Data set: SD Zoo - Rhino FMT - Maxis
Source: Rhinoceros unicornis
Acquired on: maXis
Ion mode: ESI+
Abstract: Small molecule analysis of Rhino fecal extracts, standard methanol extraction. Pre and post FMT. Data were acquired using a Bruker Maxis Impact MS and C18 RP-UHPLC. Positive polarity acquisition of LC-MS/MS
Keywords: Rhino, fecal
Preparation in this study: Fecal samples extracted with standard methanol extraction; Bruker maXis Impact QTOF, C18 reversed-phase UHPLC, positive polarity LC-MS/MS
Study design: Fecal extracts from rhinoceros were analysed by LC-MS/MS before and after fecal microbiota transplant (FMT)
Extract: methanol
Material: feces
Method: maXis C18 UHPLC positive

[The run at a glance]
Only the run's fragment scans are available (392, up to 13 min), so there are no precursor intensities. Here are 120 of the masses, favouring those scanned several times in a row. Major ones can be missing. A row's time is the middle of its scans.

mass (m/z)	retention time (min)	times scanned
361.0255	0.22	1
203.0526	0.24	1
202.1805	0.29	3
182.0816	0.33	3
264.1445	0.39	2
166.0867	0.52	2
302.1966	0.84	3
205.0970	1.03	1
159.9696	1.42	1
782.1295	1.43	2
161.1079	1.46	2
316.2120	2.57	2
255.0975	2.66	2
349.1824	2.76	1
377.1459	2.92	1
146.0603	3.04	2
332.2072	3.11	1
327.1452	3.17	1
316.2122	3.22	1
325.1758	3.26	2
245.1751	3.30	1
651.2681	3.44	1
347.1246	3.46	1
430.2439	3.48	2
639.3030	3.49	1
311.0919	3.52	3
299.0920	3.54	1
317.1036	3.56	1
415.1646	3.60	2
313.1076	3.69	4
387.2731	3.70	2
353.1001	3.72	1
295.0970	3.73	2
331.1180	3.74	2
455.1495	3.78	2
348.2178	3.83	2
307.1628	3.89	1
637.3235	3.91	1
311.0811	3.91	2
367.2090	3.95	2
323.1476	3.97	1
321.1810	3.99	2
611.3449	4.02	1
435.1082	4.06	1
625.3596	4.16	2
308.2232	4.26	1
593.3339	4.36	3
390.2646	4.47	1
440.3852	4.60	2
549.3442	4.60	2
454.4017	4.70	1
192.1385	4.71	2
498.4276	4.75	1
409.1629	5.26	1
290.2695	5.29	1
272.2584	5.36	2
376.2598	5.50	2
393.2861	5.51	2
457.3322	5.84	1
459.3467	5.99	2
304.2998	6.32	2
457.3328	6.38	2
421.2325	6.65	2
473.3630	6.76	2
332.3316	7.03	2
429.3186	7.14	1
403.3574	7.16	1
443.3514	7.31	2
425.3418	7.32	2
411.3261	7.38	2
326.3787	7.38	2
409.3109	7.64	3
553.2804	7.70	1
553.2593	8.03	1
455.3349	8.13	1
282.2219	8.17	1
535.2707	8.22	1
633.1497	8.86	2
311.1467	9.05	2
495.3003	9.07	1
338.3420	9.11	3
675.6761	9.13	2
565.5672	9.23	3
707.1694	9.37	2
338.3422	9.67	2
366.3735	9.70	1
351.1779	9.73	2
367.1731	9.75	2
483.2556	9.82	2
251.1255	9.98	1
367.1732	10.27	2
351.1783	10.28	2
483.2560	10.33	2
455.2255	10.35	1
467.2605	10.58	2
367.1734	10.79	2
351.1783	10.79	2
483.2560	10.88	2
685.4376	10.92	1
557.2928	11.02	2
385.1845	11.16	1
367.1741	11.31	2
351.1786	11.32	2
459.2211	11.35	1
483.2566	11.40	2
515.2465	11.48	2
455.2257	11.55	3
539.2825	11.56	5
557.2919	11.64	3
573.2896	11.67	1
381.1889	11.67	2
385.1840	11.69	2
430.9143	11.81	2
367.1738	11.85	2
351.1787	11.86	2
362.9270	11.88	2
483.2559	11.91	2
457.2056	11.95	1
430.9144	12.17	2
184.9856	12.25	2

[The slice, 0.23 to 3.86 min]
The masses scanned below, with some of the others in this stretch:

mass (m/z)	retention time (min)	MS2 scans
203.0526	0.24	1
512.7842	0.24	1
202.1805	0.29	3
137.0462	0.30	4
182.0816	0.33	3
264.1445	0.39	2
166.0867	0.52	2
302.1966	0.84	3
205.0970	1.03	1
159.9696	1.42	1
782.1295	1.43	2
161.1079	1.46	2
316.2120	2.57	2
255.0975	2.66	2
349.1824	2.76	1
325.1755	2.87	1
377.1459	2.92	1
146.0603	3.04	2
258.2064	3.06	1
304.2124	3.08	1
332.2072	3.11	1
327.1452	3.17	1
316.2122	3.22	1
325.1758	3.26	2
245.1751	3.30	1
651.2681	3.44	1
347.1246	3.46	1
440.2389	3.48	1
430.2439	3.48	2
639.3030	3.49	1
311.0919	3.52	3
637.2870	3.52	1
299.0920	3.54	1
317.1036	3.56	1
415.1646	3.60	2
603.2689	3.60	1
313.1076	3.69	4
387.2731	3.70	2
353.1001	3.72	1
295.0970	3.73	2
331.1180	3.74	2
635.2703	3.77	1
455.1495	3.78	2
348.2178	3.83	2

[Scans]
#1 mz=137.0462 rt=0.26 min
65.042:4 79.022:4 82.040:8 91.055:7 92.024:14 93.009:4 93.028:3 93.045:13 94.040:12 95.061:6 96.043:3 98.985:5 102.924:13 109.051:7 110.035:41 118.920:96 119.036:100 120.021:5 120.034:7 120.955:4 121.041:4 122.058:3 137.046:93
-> Assigned ions: 119.036 C5H3N4+, 110.035 C4H4N3O+. C5H5N4O+; most likely C5H4N4O as [M+H]+. No structure assigned. Confidence 0.94.
Candidates for C5H4N4O [M+H]+, with the chance of each: Allopurinol, Oc1ncnc2n[nH]cc12: 34%; Hypoxanthine, Oc1ncnc2nc[nH]c12: 19%; 2-Hydroxypurine, O=c1ncc2[nH]cnc2[nH]1: 8%; 9-hydroxypurine, On1cnc2cncnc21: 4%; something else: 35%

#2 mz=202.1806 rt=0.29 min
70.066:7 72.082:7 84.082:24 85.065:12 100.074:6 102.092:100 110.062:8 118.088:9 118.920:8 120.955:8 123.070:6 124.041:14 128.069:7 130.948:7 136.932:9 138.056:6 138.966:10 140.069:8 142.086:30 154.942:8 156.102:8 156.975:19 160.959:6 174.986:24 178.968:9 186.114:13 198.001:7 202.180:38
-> Fragments: 102.092 C5H12NO+, 85.065 C5H9O+, 72.082 C4H10N+. C11H24NO2+; most likely C11H23NO2 as [M+H]+. No structure assigned.

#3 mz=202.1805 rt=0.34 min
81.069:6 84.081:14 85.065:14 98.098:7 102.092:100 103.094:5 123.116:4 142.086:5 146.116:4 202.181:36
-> Ion formula C11H24NO2+; adduct and structure open. A better scan would help confirm this. Confidence 0.98.
Candidates for C11H23NO2 [M+H]+, with the chance of each: 4-Hydroxy-1-(2-hydroxyethyl)-2,2,6,6-tetramethylpiperidine, CC1(C)CC(O)CC(C)(C)N1CCO: 32%; 1-(1-hydroxyethyl)-2,2,6,6-tetramethylpiperidin-4-ol, CC(O)N1C(C)(C)CC(O)CC1(C)C: 3%; something else: 65%

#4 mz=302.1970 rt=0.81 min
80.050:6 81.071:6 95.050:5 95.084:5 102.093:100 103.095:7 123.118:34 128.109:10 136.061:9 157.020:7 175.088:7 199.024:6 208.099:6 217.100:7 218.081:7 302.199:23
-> Assigned product ions: 136.061 C4H10NO4+, 123.118 C9H15+, 102.093 C5H12NO+, 81.071 C6H9+. [M+H]+ of C15H27NO5; best candidate, uncertain: CC1(C)CC(OC(=O)CCC(=O)O)CC(C)(C)N1CCO. Confidence 0.62.
Candidates for C15H27NO5 [M+H]+, with the chance of each: CC1(C)CC(OC(=O)CCC(=O)O)CC(C)(C)N1CCO: 62%; CC1(C)CC(O)CC(C)(C)N1CCOC(=O)CCC(=O)O: 5%; CCON1C(C)(C)CC(OC(=O)CCC(=O)O)CC1(C)C: 4%; CC(O)N1C(C)(C)CC(OC(=O)CCC(=O)O)CC1(C)C: 3%; something else: 26%

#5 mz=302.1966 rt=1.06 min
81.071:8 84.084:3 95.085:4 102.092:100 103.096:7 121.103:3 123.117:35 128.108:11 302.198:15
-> Assigned product ions: 123.117 C9H15+, 102.092 C5H12NO+. [M+H]+ of C15H27NO5; best candidate, uncertain: CC1(C)CC(OC(=O)CCC(=O)O)CC(C)(C)N1CCO. Confidence 0.65.
Candidates for C15H27NO5 [M+H]+, with the chance of each: CC1(C)CC(OC(=O)CCC(=O)O)CC(C)(C)N1CCO: 65%; CC1(C)CC(O)CC(C)(C)N1CCOC(=O)CCC(=O)O: 5%; CCON1C(C)(C)CC(OC(=O)CCC(=O)O)CC1(C)C: 4%; CC(O)N1C(C)(C)CC(OC(=O)CCC(=O)O)CC1(C)C: 3%; something else: 23%

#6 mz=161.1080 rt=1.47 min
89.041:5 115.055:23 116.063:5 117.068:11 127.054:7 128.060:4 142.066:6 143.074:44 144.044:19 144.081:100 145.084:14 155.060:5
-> Assigned ions: 144.081 C10H10N+, 115.055 C9H7+. Likely Tryptamine, NCCc1c[nH]c2ccccc12 (C10H12N2, [M+H]+). Confidence 0.82. Class: Indoles and derivatives.
Candidates for C10H12N2 [M+H]+, with the chance of each: Tryptamine, NCCc1c[nH]c2ccccc12: 82%; something else: 18%

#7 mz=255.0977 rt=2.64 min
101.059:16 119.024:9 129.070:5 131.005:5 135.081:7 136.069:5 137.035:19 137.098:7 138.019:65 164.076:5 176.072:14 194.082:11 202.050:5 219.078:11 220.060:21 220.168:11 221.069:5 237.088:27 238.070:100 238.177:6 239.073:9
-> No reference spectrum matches. No formula scored well. Neutral losses: H2O to 237.088, H2O + NH3 to 220.060.

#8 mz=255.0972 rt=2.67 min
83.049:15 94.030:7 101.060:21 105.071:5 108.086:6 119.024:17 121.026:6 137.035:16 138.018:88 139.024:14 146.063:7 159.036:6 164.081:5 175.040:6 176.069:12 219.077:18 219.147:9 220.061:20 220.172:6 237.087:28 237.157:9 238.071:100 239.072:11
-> Ion formula C11H15N2O5+; adduct and structure open. Confidence 1.00.

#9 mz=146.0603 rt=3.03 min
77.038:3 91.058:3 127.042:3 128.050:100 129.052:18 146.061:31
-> Ion formula C9H8NO+; adduct and structure open. Confidence 1.00. Class: Isoquinolines and derivatives.

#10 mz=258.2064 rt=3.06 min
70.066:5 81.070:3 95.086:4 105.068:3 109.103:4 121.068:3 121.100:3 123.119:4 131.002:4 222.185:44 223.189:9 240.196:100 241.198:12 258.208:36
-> Fragment formulas: 240.196 C14H26NO2+, 222.185 C14H24NO+, 95.086 C7H11+, 70.066 C4H8N+. C14H28NO3+; most likely C14H27NO3 as [M+H]+. No structure assigned. Confidence 0.92.
Candidates for C14H27NO3 [M+H]+, with the chance of each: CC1NC(CCCCCCCC(=O)O)CCC1O: 21%; something else: 79%

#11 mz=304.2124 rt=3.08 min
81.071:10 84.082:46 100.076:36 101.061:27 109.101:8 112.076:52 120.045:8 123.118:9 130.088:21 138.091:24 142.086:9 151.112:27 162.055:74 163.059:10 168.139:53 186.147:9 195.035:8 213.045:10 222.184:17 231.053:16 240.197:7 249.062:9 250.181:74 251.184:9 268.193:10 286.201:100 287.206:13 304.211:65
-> Fragments: 286.201 C15H28NO4+, 250.181 C15H24NO2+. C15H30NO5+; most likely C15H29NO5 as [M+H]+. No structure assigned. Confidence 0.99. Class: Fatty Acyls.
Candidates for C15H29NO5 [M+H]+, with the chance of each: O=C(O)CCCCCCCC(O)CNCCCCC(=O)O (in silico): 11%; something else: 89%

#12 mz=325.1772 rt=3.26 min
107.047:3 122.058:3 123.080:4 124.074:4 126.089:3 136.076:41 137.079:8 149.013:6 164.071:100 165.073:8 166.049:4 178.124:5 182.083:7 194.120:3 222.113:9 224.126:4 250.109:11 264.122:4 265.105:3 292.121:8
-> Ion formula probably C16H25N2O5+. A better scan would help confirm this. Confidence 0.77.

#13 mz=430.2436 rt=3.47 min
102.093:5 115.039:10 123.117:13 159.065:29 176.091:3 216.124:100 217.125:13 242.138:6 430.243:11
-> Assigned product ions: 216.124 C10H18NO4+, 159.065 C7H11O4+, 123.117 C9H15+, 115.039 C5H7O3+. Likely COC(=O)CCC(=O)OCCN1C(C)(C)CC(OC(=O)CCC(=O)OC)CC1(C)C (C21H35NO8, [M+H]+). Confidence 0.78. Class: Carboxylic acids and derivatives.
Candidates for C21H35NO8 [M+H]+, with the chance of each: COC(=O)CCC(=O)OCCN1C(C)(C)CC(OC(=O)CCC(=O)OC)CC1(C)C: 78%; something else: 22%

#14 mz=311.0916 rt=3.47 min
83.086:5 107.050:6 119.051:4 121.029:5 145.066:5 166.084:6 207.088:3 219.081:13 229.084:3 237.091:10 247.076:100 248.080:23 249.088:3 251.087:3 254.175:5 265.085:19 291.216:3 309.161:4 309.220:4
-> Fragment formulas: 265.085 C17H13O3+, 247.076 C17H11O2+, 237.091 C16H13O2+, 219.081 C16H11O+. C18H15O5+; most likely C18H14O5 as [M+H]+. No structure assigned. Confidence 0.83.

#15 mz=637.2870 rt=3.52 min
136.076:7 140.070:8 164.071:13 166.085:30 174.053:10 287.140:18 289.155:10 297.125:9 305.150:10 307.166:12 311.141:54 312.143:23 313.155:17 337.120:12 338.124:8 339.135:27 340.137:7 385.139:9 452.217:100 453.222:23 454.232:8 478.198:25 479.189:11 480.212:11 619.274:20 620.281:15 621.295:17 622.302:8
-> Assigned ions: 478.198 C26H28N3O6+, 452.217 C25H30N3O5+, 339.135 C19H19N2O4+, 311.141 C18H19N2O3+. C33H41N4O9+; most likely C33H40N4O9 as [M+H]+. No structure assigned. Confidence 0.91.
Candidates for C33H40N4O9 [M+H]+, with the chance of each: CC1=C(CCC(=O)O)C(=Cc2[nH]c(CC3NC(=O)C(C(O)CO)=C3C)c(C)c2CCC(=O)O)N=C1C=C1NC(=O)C(C)=C1CCO (in silico): 6%; Cc1c(C=O)[nH]c(Cc2[nH]c3c(c2C)C(=O)C(C(=O)O)C3c2[nH]c(CC3NC(=O)C(CO)C3C)c(C)c2CCC(=O)O)c1CCO (in silico): 4%; something else: 90%

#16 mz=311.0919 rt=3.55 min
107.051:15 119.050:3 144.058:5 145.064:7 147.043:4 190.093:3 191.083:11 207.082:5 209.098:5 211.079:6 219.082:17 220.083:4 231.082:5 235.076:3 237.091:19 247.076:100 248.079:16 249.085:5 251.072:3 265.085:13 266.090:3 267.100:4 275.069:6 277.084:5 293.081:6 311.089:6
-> Fragment formulas: 247.076 C17H11O2+, 237.091 C16H13O2+, 219.082 C16H11O+. C18H15O5+; most likely C18H14O5 as [M+H]+. No structure assigned. Confidence 0.87.

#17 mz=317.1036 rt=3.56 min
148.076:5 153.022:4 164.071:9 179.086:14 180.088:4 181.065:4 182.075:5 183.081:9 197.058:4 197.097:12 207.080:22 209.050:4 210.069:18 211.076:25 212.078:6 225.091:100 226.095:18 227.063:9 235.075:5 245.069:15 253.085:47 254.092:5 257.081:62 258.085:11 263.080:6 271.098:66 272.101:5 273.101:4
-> Fragment formulas: 271.098 C16H15O4+, 257.081 C15H13O4+, 253.085 C16H13O3+, 225.091 C15H13O2+. C17H17O6+; most likely C17H16O6 as [M+H]+. No structure assigned. Confidence 0.94.
Candidates for C17H16O6 [M+H]+, with the chance of each: O=C(O)Cc1cc(Cc2ccc(O)c(CC(=O)O)c2)ccc1O: 8%; O=C(O)CCc1ccc(O)c(-c2cc(CC(=O)O)ccc2O)c1 (in silico): 3%; something else: 89%

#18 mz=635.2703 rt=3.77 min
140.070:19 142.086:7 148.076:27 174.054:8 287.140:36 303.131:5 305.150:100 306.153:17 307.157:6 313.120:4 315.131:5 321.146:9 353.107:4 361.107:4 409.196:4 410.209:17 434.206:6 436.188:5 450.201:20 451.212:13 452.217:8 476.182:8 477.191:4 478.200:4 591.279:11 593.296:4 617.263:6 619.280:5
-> Fragment formulas: 305.150 C16H21N2O4+, 287.140 C16H19N2O3+, 148.076 C9H10NO+. C33H39N4O9+; most likely C33H38N4O9 as [M+H]+. No structure assigned. Confidence 0.92. Class: Tetrapyrroles and derivatives.

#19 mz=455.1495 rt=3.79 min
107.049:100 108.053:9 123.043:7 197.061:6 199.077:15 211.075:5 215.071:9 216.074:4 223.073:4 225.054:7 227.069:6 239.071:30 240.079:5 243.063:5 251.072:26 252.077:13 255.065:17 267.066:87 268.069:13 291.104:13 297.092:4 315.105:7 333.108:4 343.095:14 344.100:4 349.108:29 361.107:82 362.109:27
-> Peaks explained: 267.066 C16H11O4+, 107.049 C7H7O+. C28H23O6+; most likely C28H22O6 as [M+H]+. No structure assigned. Confidence 0.99.
Candidates for C28H22O6 [M+H]+, with the chance of each: Ampelopsin F, Oc1ccc(C2c3c(O)cc(O)cc3C3c4c(O)cc(O)cc4C2C3c2ccc(O)cc2)cc1: 12%; Oc1ccc(CC2=C(c3cc(O)cc(O)c3)C(c3ccc(O)cc3)c3c(O)cc(O)cc32)cc1: 7%; Pallidol, Oc1ccc(C2c3c(O)cc(O)cc3C3C(c4ccc(O)cc4)c4c(O)cc(O)cc4C23)cc1: 4%; Ampelopsin D, Oc1ccc(C=C2c3cc(O)cc(O)c3C(c3cc(O)cc(O)c3)C2c2ccc(O)cc2)cc1: 3%; something else: 74%

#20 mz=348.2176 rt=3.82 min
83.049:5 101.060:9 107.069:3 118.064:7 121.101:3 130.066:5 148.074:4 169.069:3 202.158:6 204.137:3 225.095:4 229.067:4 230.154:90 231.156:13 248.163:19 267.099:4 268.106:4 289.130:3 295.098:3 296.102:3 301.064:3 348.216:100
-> Ion formula C20H30NO4+; adduct and structure open. A better scan would help confirm this. Confidence 0.97.

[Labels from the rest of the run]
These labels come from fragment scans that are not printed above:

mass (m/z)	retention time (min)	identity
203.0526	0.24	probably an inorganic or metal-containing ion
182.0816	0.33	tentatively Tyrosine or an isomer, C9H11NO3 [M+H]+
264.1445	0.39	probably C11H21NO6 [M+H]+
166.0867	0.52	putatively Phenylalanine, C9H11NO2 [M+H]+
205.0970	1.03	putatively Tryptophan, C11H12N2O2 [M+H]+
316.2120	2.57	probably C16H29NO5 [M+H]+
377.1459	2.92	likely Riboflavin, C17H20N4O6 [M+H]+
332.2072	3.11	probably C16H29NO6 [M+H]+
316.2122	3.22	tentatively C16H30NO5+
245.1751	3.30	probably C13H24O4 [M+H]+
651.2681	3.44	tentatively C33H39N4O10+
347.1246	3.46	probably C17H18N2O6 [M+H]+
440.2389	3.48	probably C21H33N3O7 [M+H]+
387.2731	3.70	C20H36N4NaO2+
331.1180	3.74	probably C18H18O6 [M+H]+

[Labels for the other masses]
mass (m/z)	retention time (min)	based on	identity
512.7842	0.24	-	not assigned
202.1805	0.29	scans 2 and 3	probably C11H23NO2 [M+H]+
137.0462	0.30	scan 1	probably C5H4N4O [M+H]+
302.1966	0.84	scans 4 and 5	tentatively CC1(C)CC(OC(=O)CCC(=O)O)CC(C)(C)N1CCO, C15H27NO5 [M+H]+, usually a lab contaminant
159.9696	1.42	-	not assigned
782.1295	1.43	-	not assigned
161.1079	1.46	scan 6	likely Tryptamine, C10H12N2 [M+H]+
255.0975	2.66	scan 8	C11H15N2O5+
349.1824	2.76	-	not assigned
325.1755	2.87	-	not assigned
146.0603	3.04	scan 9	C9H8NO+
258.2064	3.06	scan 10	probably C14H27NO3 [M+H]+
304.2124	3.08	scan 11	probably C15H29NO5 [M+H]+
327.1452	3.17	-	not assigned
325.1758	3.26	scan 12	tentatively C16H25N2O5+
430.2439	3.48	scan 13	likely COC(=O)CCC(=O)OCCN1C(C)(C)CC(OC(=O)CCC(=O)OC)CC1(C)C, C21H35NO8 [M+H]+, usually a lab contaminant
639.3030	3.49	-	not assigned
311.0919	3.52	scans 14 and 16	probably C18H14O5 [M+H]+
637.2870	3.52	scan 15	probably C33H40N4O9 [M+H]+
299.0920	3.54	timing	probably [M+H-H2O]+ of the molecule that gives 317.1036 (C17H16O6)
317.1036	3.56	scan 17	probably C17H16O6 [M+H]+
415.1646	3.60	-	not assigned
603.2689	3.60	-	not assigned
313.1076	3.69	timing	probably [M+H-H2O]+ of the molecule that gives 331.1180 (C18H18O6)
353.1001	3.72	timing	probably [M+Na]+ of the molecule that gives 331.1180 (C18H18O6)
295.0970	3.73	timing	probably [M+H-2H2O]+ of the molecule that gives 331.1180 (C18H18O6)
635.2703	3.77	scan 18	probably C33H38N4O9 [M+H]+
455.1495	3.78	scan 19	probably C28H22O6 [M+H]+
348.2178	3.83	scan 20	probably C20H30NO4+

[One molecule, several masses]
- At 3.56 min, 2 masses probably come from one molecule, C17H16O6: 317.1036 [M+H]+ and 299.0920 [M+H-H2O]+.
- At 3.74 min, 4 masses probably come from one molecule, C18H18O6: 331.1180 [M+H]+, 353.1001 [M+Na]+, 313.1076 [M+H-H2O]+ and 295.0970 [M+H-2H2O]+.